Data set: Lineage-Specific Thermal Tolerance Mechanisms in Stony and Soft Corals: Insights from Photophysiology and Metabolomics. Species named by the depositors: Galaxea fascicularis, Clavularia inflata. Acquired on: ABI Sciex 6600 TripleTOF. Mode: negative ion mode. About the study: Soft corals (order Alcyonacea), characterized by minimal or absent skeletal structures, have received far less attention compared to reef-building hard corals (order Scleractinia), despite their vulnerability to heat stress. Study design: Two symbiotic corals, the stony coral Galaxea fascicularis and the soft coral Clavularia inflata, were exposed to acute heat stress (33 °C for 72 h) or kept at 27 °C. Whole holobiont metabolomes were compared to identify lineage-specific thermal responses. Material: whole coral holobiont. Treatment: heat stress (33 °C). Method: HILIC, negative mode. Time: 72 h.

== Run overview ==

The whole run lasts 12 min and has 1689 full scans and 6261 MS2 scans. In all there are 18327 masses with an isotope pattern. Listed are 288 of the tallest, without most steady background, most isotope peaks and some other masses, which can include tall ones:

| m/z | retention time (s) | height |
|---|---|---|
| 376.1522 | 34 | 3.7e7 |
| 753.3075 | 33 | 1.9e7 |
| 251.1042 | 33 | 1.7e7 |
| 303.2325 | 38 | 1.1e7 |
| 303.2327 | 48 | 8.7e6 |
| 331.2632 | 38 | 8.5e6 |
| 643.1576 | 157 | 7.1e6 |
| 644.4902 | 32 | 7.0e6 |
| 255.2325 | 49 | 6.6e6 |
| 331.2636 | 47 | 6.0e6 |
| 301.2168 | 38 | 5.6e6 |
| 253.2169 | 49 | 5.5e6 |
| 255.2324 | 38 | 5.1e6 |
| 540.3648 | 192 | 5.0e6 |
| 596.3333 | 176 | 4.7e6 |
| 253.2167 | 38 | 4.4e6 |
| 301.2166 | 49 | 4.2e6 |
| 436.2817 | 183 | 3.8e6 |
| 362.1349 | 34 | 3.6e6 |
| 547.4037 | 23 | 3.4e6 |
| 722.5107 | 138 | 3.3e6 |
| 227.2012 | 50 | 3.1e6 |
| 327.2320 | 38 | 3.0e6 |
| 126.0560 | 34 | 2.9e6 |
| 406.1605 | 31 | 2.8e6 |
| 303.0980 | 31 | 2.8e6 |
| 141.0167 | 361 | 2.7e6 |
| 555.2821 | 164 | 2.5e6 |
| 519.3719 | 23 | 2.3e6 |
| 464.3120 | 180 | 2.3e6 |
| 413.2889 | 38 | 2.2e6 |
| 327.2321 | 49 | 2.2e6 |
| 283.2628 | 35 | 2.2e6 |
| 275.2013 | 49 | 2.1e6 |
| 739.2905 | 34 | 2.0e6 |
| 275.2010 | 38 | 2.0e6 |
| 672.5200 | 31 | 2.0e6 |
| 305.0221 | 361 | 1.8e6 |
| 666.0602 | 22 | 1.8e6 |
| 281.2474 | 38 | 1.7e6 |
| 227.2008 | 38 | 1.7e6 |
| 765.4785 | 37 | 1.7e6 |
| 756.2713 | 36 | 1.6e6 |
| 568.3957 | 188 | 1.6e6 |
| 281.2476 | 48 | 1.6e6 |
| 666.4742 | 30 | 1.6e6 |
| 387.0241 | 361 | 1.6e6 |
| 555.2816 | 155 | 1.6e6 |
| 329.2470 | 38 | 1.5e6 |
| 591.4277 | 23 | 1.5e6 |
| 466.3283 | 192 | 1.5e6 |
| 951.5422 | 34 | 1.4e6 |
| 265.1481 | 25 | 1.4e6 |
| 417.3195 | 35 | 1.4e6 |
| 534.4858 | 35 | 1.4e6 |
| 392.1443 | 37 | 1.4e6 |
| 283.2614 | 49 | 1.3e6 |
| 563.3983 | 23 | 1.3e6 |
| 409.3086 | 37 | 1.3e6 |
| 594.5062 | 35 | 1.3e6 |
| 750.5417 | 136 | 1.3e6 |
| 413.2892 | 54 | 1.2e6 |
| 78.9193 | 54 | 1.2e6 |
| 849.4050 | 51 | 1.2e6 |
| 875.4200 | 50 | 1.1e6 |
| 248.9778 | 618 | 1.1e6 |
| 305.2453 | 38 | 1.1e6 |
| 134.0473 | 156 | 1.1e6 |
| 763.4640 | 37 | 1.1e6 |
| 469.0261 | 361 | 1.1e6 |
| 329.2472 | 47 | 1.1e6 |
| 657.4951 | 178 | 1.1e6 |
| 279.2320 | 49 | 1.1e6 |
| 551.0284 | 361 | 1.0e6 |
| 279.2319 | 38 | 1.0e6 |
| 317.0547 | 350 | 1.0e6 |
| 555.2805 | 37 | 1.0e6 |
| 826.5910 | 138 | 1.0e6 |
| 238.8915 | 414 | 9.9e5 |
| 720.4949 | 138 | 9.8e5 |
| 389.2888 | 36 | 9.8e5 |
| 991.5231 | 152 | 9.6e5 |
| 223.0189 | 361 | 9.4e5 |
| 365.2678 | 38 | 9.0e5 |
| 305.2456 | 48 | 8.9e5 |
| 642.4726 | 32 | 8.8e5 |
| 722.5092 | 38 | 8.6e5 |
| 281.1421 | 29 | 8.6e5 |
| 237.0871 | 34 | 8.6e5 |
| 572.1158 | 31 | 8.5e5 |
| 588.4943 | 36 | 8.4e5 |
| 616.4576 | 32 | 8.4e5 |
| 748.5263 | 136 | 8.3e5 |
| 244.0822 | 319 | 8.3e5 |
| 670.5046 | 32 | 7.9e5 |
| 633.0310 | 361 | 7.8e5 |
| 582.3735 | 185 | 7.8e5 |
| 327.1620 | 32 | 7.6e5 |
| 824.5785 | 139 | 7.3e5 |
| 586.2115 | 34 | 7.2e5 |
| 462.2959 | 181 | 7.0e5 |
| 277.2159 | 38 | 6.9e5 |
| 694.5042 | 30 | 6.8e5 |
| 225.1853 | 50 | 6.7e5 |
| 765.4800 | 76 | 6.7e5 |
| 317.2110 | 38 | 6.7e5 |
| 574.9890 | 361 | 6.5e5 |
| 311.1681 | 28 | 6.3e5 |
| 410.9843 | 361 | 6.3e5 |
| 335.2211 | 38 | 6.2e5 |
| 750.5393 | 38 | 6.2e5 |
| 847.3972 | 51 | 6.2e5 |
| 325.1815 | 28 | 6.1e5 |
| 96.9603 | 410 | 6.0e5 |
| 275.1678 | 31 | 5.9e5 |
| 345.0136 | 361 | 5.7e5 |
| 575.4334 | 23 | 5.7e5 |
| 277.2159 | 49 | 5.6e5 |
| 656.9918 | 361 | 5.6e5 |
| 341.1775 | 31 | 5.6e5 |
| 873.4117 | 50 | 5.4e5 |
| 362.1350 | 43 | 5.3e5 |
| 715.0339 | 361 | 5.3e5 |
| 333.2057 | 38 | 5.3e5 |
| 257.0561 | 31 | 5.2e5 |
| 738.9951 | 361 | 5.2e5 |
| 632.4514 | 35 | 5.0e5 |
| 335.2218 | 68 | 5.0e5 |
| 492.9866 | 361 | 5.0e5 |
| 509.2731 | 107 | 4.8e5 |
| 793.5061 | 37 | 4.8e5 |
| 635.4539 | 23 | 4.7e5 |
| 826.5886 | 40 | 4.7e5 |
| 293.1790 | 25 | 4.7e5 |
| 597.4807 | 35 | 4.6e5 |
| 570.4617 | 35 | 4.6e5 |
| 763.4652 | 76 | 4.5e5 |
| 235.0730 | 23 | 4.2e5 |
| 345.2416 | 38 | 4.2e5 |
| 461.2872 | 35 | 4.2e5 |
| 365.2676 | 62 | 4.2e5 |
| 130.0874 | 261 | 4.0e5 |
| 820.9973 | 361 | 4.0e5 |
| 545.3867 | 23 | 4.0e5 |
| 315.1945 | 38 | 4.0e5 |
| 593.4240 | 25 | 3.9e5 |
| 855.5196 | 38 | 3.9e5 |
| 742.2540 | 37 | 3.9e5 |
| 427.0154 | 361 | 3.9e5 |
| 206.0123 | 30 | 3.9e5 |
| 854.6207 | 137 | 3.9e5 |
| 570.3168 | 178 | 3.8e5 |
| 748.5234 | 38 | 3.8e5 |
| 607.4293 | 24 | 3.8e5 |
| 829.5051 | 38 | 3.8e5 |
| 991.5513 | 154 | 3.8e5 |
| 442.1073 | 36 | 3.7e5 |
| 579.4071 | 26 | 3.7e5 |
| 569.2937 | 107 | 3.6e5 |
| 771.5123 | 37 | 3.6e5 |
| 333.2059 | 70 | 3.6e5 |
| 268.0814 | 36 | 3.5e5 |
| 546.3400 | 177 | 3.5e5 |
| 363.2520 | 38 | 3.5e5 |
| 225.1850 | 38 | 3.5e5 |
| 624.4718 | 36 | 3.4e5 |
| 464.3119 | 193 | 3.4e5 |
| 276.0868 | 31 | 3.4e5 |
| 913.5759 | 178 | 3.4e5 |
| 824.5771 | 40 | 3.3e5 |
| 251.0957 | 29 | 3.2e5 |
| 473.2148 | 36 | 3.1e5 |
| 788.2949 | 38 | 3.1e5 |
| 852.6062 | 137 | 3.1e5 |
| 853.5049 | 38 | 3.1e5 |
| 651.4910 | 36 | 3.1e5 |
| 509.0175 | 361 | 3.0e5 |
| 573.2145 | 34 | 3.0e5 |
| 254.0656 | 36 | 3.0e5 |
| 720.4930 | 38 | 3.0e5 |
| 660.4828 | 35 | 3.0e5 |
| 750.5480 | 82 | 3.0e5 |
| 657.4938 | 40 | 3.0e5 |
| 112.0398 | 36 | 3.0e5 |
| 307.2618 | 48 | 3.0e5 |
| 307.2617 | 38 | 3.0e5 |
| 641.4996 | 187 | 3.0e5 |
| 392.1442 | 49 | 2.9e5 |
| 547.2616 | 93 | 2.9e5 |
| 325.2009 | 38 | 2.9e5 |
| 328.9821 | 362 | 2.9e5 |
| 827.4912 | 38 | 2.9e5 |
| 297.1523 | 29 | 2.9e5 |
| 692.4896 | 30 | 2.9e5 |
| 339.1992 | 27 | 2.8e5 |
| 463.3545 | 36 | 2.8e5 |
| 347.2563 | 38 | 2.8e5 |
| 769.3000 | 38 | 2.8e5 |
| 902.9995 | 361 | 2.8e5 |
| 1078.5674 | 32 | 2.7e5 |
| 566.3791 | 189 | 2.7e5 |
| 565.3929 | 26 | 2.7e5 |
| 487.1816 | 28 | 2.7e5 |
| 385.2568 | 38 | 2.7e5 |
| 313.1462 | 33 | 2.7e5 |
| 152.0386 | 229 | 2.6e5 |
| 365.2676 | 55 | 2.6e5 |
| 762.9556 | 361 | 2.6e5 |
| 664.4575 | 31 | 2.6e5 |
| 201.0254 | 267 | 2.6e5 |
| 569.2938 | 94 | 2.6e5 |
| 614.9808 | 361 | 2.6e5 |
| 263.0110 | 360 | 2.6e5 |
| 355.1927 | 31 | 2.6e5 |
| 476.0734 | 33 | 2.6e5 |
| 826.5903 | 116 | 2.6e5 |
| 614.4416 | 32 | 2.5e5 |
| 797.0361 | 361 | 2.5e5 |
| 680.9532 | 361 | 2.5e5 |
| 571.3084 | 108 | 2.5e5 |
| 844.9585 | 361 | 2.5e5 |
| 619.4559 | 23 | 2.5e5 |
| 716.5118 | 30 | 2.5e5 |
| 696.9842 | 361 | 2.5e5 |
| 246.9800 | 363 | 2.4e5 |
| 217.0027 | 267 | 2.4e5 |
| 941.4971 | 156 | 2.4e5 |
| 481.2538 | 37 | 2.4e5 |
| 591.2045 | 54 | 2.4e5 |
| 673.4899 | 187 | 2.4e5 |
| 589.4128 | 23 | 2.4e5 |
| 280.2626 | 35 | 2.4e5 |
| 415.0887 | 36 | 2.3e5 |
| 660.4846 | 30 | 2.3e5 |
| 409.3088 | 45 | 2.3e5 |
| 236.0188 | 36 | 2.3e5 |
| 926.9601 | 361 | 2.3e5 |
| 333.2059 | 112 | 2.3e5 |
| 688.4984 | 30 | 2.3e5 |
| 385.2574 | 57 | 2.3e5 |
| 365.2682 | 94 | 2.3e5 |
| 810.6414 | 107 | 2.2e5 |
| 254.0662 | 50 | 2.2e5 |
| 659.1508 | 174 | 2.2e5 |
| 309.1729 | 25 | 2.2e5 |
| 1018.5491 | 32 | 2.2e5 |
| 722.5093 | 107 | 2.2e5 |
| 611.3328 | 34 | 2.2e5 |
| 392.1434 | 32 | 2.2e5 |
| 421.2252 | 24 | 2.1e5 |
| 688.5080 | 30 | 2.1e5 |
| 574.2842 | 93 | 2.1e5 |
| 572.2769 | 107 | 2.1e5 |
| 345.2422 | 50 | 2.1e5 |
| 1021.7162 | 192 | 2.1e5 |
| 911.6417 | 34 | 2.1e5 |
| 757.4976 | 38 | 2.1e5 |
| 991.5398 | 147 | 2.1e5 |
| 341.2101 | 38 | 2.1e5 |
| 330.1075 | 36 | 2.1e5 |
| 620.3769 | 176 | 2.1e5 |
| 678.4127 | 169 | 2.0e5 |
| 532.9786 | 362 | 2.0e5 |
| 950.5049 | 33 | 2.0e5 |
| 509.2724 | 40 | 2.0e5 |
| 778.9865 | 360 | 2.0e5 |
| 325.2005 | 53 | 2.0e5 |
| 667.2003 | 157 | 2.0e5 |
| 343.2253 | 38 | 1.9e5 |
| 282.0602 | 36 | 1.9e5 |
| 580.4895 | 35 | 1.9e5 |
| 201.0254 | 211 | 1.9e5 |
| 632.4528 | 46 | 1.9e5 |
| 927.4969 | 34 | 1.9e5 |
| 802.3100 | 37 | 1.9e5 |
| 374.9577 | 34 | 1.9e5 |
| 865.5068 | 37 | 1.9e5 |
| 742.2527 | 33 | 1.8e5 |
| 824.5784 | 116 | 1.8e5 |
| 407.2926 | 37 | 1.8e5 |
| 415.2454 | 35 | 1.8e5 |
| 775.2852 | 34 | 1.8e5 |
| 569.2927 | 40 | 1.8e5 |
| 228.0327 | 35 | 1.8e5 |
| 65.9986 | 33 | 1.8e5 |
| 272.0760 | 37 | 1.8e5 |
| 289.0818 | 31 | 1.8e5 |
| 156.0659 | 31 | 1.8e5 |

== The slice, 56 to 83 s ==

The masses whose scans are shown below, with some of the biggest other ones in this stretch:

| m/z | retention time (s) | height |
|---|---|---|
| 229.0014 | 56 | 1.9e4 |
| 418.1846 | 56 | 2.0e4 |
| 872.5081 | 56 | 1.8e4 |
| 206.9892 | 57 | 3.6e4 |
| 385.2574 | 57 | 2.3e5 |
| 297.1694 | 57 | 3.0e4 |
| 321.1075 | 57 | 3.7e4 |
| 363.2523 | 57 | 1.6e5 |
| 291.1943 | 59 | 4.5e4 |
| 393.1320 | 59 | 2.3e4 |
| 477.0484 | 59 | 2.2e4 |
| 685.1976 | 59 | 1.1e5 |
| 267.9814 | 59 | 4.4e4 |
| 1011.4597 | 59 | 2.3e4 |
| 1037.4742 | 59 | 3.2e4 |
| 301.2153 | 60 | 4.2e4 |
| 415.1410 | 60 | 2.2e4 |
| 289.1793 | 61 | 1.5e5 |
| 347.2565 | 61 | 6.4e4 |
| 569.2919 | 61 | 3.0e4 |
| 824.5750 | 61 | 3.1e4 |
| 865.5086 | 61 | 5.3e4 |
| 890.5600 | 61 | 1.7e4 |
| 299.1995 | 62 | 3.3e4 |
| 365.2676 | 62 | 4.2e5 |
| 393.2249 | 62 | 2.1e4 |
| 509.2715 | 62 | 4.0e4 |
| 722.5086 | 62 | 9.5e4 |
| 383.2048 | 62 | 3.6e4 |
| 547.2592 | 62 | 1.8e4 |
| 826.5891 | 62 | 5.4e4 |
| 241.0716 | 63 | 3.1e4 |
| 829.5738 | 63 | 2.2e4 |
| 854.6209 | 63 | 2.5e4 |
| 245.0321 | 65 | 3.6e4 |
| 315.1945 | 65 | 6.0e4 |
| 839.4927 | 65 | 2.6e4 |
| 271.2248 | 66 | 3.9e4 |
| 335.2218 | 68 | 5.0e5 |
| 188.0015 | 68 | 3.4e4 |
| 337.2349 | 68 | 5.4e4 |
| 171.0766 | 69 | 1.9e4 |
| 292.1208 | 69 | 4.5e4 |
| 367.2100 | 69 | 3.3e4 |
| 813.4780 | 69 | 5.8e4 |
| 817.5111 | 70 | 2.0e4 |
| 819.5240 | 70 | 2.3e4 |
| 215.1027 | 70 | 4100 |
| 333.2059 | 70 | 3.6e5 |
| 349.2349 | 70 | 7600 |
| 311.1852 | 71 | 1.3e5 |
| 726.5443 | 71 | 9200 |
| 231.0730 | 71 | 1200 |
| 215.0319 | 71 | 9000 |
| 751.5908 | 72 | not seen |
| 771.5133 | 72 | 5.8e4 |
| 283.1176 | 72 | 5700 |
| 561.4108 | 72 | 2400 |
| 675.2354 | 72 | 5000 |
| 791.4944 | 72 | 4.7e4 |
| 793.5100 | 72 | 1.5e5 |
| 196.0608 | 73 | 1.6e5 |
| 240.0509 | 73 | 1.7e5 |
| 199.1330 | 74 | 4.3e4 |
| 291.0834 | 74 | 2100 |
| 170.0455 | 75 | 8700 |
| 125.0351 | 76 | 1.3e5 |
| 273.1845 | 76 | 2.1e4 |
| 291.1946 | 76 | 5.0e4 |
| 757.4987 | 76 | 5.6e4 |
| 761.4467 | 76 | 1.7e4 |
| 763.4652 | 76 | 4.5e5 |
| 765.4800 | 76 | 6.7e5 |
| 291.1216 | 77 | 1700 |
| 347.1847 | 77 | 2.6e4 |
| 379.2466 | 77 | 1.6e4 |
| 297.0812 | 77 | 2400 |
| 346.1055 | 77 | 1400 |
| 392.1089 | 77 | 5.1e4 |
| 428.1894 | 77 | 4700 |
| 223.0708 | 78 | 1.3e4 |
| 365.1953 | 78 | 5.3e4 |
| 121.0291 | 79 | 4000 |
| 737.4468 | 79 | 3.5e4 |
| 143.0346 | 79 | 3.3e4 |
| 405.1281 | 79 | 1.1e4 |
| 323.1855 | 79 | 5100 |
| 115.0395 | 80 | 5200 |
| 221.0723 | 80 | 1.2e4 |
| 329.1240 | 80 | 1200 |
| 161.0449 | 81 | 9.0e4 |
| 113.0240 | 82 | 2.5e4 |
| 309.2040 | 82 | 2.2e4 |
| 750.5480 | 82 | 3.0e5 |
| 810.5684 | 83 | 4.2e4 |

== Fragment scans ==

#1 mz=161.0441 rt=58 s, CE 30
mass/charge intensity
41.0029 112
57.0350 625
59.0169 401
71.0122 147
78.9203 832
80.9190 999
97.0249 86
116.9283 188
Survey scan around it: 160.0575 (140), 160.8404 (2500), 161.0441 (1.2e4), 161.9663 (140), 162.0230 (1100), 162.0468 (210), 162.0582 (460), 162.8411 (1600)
Best ion formula, uncertain: C6H9O5-. A better scan would help confirm this. Some main peaks are unassigned, so the spectrum may be mixed.

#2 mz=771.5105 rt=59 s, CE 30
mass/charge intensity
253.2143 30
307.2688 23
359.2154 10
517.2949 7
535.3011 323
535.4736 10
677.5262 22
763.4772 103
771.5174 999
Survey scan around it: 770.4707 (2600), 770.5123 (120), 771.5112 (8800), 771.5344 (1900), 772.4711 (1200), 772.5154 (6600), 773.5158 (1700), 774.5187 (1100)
Likely formula C42H77O10P ([M-H]-, ion C42H76O10P-). A better scan would help confirm this.
Peaks: m/z 535.3011 C26H48O9P-; m/z 771.5174 precursor

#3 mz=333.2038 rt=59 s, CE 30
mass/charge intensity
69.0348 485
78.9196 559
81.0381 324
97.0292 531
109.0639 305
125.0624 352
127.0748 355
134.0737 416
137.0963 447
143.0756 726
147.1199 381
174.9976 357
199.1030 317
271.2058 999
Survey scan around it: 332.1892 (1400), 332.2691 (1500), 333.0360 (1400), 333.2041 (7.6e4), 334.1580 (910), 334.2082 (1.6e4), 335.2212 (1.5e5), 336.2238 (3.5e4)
Best ion formula, uncertain: C20H29O4-. A better scan would help confirm this. Some main peaks are unassigned, so the spectrum may be mixed.

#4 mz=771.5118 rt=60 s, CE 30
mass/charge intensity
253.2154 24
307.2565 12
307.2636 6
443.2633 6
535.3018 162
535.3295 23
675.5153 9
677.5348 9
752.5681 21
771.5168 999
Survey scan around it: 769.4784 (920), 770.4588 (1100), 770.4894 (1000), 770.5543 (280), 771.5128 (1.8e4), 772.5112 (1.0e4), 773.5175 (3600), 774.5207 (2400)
Likely formula C42H77O10P ([M-H]-, ion C42H76O10P-). Class: Glycerophospholipids.
Peaks: m/z 253.2154 C16H29O2-; m/z 535.3018 C26H48O9P-; m/z 675.5153 C41H71O7- (loss of CH5O3P); m/z 677.5348 C41H73O7- (loss of CH3O3P); m/z 771.5168 precursor

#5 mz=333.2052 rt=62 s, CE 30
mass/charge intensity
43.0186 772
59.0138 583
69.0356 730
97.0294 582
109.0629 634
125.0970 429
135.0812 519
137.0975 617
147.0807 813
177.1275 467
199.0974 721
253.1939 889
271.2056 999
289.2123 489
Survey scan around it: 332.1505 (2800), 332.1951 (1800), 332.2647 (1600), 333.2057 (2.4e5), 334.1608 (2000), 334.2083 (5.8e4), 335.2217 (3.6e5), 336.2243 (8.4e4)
Likely formula C20H30O4 ([M-H]-, ion C20H29O4-).
Peaks: m/z 43.0186 C2H3O-; m/z 59.0138 C2H3O2-; m/z 97.0294 C5H5O2-; m/z 125.0970 C8H13O-; m/z 135.0812 C9H11O- (loss of C11H18O3); m/z 137.0975 C9H13O- (loss of C11H16O3); m/z 147.0807 C10H11O- (loss of C10H18O3); m/z 177.1275 C12H17O- (loss of C8H12O3); m/z 199.0974 C10H15O4- (loss of C10H14); m/z 271.2056 C19H27O- (loss of CH2O3)

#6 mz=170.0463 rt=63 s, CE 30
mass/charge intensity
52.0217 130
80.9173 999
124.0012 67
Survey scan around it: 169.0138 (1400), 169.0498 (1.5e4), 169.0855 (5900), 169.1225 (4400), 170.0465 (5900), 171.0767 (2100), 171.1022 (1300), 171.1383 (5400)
Best ion formula, uncertain: C7H8NO4-. Another ion of the same compound would help confirm this. Some main peaks are unassigned, so the spectrum may be mixed.

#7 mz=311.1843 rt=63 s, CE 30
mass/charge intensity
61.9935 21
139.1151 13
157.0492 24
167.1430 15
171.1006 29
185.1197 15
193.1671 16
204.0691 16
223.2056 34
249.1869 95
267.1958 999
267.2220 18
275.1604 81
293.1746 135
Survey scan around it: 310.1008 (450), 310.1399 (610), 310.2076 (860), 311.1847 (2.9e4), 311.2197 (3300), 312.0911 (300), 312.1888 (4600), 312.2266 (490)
Likely formula C17H28O5 ([M-H]-, ion C17H27O5-).
Peaks: m/z 249.1869 C16H25O2- (loss of CH2O3); m/z 267.1958 C16H27O3- (loss of CO2); m/z 293.1746 C17H25O4- (loss of H2O)
Candidates for C17H28O5 [M-H]-, with the chance of each: 0.35 11-(2-hydroxy-3,4-dimethyl-5-oxofuran-2-yl)undecanoic acid, CC1=C(C)C(O)(CCCCCCCCCCC(=O)O)OC1=O; 0.65 none of these

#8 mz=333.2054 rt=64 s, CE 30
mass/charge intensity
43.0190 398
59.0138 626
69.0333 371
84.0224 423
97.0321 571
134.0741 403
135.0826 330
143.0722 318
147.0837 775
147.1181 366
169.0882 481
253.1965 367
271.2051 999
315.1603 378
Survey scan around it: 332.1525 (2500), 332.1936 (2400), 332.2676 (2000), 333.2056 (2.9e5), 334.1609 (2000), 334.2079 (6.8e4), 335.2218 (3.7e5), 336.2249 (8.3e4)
Likely formula C20H30O4 ([M-H]-, ion C20H29O4-).
Peaks: m/z 43.0190 C2H3O-; m/z 59.0138 C2H3O2-; m/z 134.0741 C9H10O-•; m/z 147.1181 C11H15- (loss of C9H14O4); m/z 253.1965 C19H25- (loss of CH4O4); m/z 271.2051 C19H27O- (loss of CH2O3)

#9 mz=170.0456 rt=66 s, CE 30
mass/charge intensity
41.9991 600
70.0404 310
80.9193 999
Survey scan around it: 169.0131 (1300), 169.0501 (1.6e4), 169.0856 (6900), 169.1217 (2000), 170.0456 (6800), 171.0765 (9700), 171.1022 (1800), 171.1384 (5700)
Best ion formula, uncertain: C7H8NO4-. Some main peaks are unassigned, so the spectrum may be mixed.

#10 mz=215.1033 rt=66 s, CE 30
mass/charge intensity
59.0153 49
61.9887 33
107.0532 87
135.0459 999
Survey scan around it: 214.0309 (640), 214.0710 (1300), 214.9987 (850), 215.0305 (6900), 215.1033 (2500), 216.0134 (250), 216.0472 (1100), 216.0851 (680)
Best ion formula, uncertain: C12H16NaO2-. Another ion of the same compound would help confirm this. The spectrum may be mixed.
Peaks: m/z 135.0459 C8H7O2- (loss of C4H9Na)

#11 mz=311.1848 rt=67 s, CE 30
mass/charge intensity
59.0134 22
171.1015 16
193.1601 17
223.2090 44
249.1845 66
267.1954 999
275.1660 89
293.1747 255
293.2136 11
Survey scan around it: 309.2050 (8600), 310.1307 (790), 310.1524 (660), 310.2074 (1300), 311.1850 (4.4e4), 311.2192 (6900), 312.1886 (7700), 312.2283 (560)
Likely formula C17H28O5 ([M-H]-, ion C17H27O5-).
Peaks: m/z 249.1845 C16H25O2- (loss of CH2O3); m/z 267.1954 C16H27O3- (loss of CO2); m/z 275.1660 C17H23O3- (loss of 2 H2O); m/z 293.1747 C17H25O4- (loss of H2O)
Candidates for C17H28O5 [M-H]-, with the chance of each: 0.35 11-(2-hydroxy-3,4-dimethyl-5-oxofuran-2-yl)undecanoic acid, CC1=C(C)C(O)(CCCCCCCCCCC(=O)O)OC1=O; 0.65 none of these

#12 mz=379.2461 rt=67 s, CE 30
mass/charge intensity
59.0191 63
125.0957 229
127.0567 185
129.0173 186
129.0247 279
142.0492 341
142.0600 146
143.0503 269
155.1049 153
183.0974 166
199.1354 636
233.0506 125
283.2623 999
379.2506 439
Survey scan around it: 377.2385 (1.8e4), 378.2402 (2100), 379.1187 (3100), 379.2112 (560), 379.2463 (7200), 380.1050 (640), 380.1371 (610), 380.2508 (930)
Best ion formula, uncertain: C22H35O5-. A better scan would help confirm this.

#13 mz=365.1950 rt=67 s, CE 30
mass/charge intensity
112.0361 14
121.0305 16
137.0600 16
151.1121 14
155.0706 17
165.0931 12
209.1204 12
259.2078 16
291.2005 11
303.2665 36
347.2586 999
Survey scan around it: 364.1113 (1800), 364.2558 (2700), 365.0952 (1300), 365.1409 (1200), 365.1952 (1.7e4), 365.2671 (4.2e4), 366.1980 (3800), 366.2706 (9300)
Best ion formula, uncertain: C20H29O6-. Another ion of the same compound would help confirm this. Some main peaks are unassigned, so the spectrum may be mixed. The spectrum may be mixed.

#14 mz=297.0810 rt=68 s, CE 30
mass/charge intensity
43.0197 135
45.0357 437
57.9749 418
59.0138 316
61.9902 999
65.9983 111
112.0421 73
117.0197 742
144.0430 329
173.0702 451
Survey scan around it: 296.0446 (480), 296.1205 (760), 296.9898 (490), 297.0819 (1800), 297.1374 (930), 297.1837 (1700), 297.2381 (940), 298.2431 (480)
By mass alone: 117.0197 C4H5O4-, 59.0138 C2H3O2-, 43.0197 C2H3O-. No formula scored well. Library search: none. The spectrum may be mixed.

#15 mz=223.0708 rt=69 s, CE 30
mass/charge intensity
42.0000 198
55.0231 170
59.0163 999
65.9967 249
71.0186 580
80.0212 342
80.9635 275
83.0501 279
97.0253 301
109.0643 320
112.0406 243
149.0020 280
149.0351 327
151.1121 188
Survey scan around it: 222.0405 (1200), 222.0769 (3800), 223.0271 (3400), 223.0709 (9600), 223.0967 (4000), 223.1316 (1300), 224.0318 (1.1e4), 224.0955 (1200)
By mass alone: 112.0406 C5H6NO2-. No formula scored well. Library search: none.

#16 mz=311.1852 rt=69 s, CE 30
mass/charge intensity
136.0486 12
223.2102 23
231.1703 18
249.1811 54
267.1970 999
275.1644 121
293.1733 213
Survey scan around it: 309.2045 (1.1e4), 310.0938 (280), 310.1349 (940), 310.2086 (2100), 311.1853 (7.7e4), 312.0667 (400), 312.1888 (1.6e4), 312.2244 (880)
Likely formula C17H28O5 ([M-H]-, ion C17H27O5-).
Peaks: m/z 267.1970 C16H27O3- (loss of CO2); m/z 275.1644 C17H23O3- (loss of 2 H2O)
Candidates for C17H28O5 [M-H]-, with the chance of each: 0.35 11-(2-hydroxy-3,4-dimethyl-5-oxofuran-2-yl)undecanoic acid, CC1=C(C)C(O)(CCCCCCCCCCC(=O)O)OC1=O; 0.65 none of these

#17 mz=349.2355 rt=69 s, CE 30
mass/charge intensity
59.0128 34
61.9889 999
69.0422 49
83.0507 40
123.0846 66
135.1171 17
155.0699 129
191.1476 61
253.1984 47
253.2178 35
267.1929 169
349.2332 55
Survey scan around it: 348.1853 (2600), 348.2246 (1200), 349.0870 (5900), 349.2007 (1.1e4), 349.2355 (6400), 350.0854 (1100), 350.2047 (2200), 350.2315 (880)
Best ion formula, uncertain: C19H34NaO4-. Another ion of the same compound would help confirm this. Some main peaks are unassigned, so the spectrum may be mixed. The spectrum may be mixed.

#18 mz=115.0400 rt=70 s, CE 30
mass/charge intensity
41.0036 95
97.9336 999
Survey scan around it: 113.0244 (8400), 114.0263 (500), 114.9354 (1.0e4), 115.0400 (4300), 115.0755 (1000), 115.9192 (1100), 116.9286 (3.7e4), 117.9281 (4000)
Best ion formula, uncertain: C5H7O3-. Some main peaks are unassigned, so the spectrum may be mixed. The spectrum may be mixed.

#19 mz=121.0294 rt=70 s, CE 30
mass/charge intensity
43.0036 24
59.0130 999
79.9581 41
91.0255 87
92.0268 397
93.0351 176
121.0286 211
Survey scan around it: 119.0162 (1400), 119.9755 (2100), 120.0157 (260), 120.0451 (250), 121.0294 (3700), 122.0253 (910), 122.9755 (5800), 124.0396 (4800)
Composition C7H5O2-; not identified further.

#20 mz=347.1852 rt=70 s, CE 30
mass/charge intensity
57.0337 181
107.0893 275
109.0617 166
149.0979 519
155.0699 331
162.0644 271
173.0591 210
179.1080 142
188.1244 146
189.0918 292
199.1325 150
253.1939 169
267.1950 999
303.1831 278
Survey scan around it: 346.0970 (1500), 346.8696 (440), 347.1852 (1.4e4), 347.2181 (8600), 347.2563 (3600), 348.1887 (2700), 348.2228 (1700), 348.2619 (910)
Composition C20H27O5-; not identified further. A better scan would help confirm this. The spectrum may be mixed.

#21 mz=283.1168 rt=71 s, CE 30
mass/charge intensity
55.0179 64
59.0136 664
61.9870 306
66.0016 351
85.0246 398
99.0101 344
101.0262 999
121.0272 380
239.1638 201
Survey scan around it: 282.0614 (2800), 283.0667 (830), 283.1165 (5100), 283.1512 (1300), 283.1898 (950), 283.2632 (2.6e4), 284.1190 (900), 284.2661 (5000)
Best ion formula, uncertain: C14H19O6-. A better scan would help confirm this. The spectrum may be mixed.

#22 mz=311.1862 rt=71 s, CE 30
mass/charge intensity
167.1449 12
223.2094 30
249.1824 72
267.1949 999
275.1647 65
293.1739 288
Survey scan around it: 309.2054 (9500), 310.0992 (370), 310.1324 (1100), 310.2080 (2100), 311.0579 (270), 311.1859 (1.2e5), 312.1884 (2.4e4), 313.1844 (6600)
Likely formula C17H28O5 ([M-H]-, ion C17H27O5-).
Peaks: m/z 267.1949 C16H27O3- (loss of CO2); m/z 275.1647 C17H23O3- (loss of 2 H2O); m/z 293.1739 C17H25O4- (loss of H2O)
Candidates for C17H28O5 [M-H]-, with the chance of each: 0.35 11-(2-hydroxy-3,4-dimethyl-5-oxofuran-2-yl)undecanoic acid, CC1=C(C)C(O)(CCCCCCCCCCC(=O)O)OC1=O; 0.65 none of these

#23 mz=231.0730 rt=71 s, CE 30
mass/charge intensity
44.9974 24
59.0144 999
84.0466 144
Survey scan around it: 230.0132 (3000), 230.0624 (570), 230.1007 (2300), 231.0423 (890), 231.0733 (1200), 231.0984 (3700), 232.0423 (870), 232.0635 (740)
Best ion formula, uncertain: C7H11N4O5-. The spectrum may be mixed.
Peaks: m/z 59.0144 C2H3O2- (loss of C5H8N4O3)

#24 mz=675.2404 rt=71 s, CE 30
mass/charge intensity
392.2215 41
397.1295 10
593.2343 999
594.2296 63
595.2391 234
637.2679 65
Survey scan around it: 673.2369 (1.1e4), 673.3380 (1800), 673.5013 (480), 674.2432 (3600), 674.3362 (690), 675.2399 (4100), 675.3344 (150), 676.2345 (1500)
Candidate ion formulas, none certain: C32H39N2O14- 0.09. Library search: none.

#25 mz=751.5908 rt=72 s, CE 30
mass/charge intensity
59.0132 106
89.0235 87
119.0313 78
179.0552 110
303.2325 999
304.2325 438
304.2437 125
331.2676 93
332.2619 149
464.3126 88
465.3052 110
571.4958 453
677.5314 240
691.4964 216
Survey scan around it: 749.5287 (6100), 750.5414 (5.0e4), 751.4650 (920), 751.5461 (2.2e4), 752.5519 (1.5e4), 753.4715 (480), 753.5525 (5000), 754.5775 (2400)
By mass alone: 89.0235 C3H5O3-, 59.0132 C2H3O2-. No formula scored well. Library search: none.

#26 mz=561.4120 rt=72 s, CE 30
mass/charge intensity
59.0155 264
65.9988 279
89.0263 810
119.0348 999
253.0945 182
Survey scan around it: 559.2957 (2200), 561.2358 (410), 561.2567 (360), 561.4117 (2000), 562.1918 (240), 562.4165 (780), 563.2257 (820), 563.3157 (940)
Candidate ion formulas, none certain: C29H57N2O8- 0.10. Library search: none.

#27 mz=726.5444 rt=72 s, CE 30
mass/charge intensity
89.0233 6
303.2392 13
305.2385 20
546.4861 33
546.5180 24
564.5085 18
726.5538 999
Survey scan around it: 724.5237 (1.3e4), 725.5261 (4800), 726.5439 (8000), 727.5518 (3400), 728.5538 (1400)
Candidate ion formulas, none certain: C41H77NO7P- 0.68. The first would be C41H78NO7P as [M-H]-. If C41H77NO7P-: fragments: 564.5085 C32H71NO4P-, 546.4861 C35H64NO3-, 89.0233 C3H5O3-. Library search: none.

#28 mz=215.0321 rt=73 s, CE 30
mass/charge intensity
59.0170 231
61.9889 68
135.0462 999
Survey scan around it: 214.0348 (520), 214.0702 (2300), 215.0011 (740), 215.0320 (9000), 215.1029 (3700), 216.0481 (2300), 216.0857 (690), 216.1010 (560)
Best ion formula, uncertain: C5H12O7P-. Some main peaks are unassigned, so the spectrum may be mixed.

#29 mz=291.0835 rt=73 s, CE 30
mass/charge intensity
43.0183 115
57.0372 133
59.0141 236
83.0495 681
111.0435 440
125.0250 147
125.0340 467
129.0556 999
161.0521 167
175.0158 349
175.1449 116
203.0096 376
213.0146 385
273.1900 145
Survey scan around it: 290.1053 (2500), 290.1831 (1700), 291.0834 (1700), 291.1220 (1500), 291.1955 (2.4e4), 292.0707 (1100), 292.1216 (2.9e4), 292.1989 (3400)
Best ion formula, uncertain: C13H16NaO6-. Another ion of the same compound would help confirm this. The spectrum may be mixed.
Peaks: m/z 43.0183 C2H3O-; m/z 59.0141 C2H3O2-; m/z 83.0495 C5H7O-; m/z 111.0435 C4H8NaO2- (loss of C9H8O4); m/z 125.0250 C6H5O3- (loss of C7H11NaO3); m/z 129.0556 C6H9O3- (loss of C7H7NaO3)

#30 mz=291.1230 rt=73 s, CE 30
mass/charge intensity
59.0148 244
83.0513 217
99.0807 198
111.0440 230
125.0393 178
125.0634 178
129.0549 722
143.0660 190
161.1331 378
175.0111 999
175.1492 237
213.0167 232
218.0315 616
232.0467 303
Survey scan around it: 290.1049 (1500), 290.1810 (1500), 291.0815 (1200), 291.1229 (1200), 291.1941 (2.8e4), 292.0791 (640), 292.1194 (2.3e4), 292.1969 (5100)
Best ion formula, uncertain: C16H19O5-. Some main peaks are unassigned, so the spectrum may be mixed. The spectrum may be mixed.

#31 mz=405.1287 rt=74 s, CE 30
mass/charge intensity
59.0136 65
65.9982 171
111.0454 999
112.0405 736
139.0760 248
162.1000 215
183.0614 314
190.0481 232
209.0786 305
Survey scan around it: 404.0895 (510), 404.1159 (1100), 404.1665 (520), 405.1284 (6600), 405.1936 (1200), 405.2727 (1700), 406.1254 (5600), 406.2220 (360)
Candidate ion formulas, none certain: C19H21N2O8- 0.82. The first would be C19H22N2O8 as [M-H]-. If C19H21N2O8-: peaks explained: 209.0786 C6H13N2O6-, 183.0614 C4H11N2O6-, 139.0760 C8H11O2-, 112.0405 C5H6NO2-, 111.0454 C6H7O2-, 65.9982 C3NO-, 59.0136 C2H3O2-. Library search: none.

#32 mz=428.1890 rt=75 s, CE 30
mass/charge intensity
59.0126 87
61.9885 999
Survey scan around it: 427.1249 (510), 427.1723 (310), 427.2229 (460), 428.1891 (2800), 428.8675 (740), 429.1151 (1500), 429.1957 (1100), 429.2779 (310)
Best ion formula, uncertain: C20H30NO9-.

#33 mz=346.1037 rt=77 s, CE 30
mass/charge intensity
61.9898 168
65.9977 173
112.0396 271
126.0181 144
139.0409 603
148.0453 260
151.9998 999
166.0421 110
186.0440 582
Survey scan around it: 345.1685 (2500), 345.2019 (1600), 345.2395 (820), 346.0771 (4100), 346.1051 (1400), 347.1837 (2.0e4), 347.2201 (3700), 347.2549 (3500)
By mass alone: 112.0396 C5H6NO2-. No formula scored well. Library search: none. The spectrum may be mixed.

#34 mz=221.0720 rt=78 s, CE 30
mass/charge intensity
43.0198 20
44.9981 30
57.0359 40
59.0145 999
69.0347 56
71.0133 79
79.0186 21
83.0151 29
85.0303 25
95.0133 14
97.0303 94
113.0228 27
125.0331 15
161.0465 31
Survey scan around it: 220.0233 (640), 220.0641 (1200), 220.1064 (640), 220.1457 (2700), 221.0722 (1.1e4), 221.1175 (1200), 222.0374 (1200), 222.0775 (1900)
By mass alone: 69.0347 C4H5O-, 59.0145 C2H3O2-. No formula scored well. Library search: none.

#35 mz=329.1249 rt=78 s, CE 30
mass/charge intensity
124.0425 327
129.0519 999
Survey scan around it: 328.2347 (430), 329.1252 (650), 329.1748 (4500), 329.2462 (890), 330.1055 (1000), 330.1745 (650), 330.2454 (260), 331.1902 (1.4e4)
Best ion formula, uncertain: C15H21O8-. Another ion of the same compound would help confirm this. Some main peaks are unassigned, so the spectrum may be mixed. The spectrum may be mixed.

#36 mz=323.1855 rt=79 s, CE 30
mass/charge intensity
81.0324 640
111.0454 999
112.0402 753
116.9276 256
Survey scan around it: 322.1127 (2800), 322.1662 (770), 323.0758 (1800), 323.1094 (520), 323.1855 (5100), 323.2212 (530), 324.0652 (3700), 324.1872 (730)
Best ion formula, uncertain: C18H27O5-. Some main peaks are unassigned, so the spectrum may be mixed.

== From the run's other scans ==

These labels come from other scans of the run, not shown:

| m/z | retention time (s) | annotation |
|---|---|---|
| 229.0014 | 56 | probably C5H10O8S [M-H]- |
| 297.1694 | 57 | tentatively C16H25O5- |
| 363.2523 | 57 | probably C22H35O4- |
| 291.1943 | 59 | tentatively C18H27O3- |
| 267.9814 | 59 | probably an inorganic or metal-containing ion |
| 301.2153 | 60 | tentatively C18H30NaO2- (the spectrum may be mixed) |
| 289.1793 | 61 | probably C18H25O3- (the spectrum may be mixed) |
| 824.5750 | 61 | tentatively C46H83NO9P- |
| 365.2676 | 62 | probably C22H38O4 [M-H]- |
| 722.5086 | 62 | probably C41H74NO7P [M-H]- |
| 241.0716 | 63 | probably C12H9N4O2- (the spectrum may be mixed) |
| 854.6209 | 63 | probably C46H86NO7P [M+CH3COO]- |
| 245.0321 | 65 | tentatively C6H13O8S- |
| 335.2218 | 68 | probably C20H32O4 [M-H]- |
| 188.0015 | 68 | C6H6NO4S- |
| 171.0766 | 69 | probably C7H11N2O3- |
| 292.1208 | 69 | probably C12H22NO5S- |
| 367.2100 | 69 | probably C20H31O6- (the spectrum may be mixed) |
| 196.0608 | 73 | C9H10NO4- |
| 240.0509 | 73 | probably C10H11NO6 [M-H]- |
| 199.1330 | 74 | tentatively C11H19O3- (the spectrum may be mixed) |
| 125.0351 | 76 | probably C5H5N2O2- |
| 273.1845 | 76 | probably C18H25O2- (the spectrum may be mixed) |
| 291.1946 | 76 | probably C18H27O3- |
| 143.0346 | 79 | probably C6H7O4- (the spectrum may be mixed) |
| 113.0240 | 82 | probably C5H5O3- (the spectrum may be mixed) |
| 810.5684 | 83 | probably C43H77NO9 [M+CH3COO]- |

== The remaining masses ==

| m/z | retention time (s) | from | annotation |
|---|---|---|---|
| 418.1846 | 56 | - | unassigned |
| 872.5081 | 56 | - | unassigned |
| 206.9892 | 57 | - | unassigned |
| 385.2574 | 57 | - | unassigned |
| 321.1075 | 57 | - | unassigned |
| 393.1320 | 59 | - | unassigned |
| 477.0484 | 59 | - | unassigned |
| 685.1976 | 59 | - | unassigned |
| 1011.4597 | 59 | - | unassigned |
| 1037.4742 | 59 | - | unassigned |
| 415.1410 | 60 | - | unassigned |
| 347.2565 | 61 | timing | probably [M-H-H2O]- of the molecule that gives 365.2676 (C22H38O4) |
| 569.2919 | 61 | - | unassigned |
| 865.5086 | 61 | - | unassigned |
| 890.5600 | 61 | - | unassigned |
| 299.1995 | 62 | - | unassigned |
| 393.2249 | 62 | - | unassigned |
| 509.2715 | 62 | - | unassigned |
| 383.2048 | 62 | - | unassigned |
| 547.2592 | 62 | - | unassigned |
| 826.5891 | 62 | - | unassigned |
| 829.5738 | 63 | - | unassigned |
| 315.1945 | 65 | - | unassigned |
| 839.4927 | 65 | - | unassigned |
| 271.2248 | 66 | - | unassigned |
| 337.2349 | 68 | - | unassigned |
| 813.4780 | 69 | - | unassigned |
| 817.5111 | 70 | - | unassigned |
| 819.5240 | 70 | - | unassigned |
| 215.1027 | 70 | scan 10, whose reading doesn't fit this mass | unassigned |
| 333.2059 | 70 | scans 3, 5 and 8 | probably C20H30O4 [M-H]- |
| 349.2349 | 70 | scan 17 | tentatively C19H34NaO4- (the spectrum may be mixed) |
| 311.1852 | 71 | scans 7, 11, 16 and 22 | probably C17H28O5 [M-H]- |
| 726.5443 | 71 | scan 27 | unassigned |
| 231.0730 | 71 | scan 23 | tentatively C7H11N4O5- (the spectrum may be mixed) |
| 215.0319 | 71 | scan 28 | tentatively C5H12O7P- (the spectrum may be mixed) |
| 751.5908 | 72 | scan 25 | unassigned |
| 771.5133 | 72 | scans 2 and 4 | probably C42H77O10P [M-H]- |
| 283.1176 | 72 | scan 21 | tentatively C14H19O6- (the spectrum may be mixed) |
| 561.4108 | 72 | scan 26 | unassigned |
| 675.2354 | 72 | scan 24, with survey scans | probably an isotope peak of 673.2393 |
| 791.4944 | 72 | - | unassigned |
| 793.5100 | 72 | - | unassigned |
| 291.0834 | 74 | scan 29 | tentatively C13H16NaO6- (the spectrum may be mixed) |
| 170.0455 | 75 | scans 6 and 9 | tentatively C7H8NO4- (the spectrum may be mixed) |
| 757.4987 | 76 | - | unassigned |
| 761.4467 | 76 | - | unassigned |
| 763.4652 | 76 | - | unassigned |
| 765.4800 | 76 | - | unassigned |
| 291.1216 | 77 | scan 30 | tentatively C16H19O5- (the spectrum may be mixed) |
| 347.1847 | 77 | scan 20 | probably C20H27O5- (the spectrum may be mixed) |
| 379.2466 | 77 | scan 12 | tentatively C22H35O5- |
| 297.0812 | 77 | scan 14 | unassigned |
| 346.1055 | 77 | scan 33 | unassigned |
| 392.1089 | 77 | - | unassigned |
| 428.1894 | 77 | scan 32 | tentatively C20H30NO9- |
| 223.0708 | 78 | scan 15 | unassigned |
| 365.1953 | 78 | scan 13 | tentatively C20H29O6- (the spectrum may be mixed) |
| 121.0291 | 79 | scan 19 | probably C7H5O2- |
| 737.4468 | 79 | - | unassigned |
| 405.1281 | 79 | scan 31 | unassigned |
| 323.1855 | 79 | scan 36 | tentatively C18H27O5- (the spectrum may be mixed) |
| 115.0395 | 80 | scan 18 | tentatively C5H7O3- (the spectrum may be mixed) |
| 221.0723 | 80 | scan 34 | unassigned |
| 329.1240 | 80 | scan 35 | tentatively C15H21O8- (the spectrum may be mixed) |
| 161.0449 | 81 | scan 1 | tentatively C6H9O5- (the spectrum may be mixed) |
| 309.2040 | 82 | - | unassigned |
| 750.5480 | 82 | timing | probably [M-H]- of the molecule that gives 810.5684 (C43H77NO9) |

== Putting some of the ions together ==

- At 62 s, 2 masses probably come from one molecule, C22H38O4: 365.2676 [M-H]- and 347.2565 [M-H-H2O]-.
- At 83 s, 2 masses probably come from one molecule, C43H77NO9: 810.5684 [M+CH3COO]- and 750.5480 [M-H]-.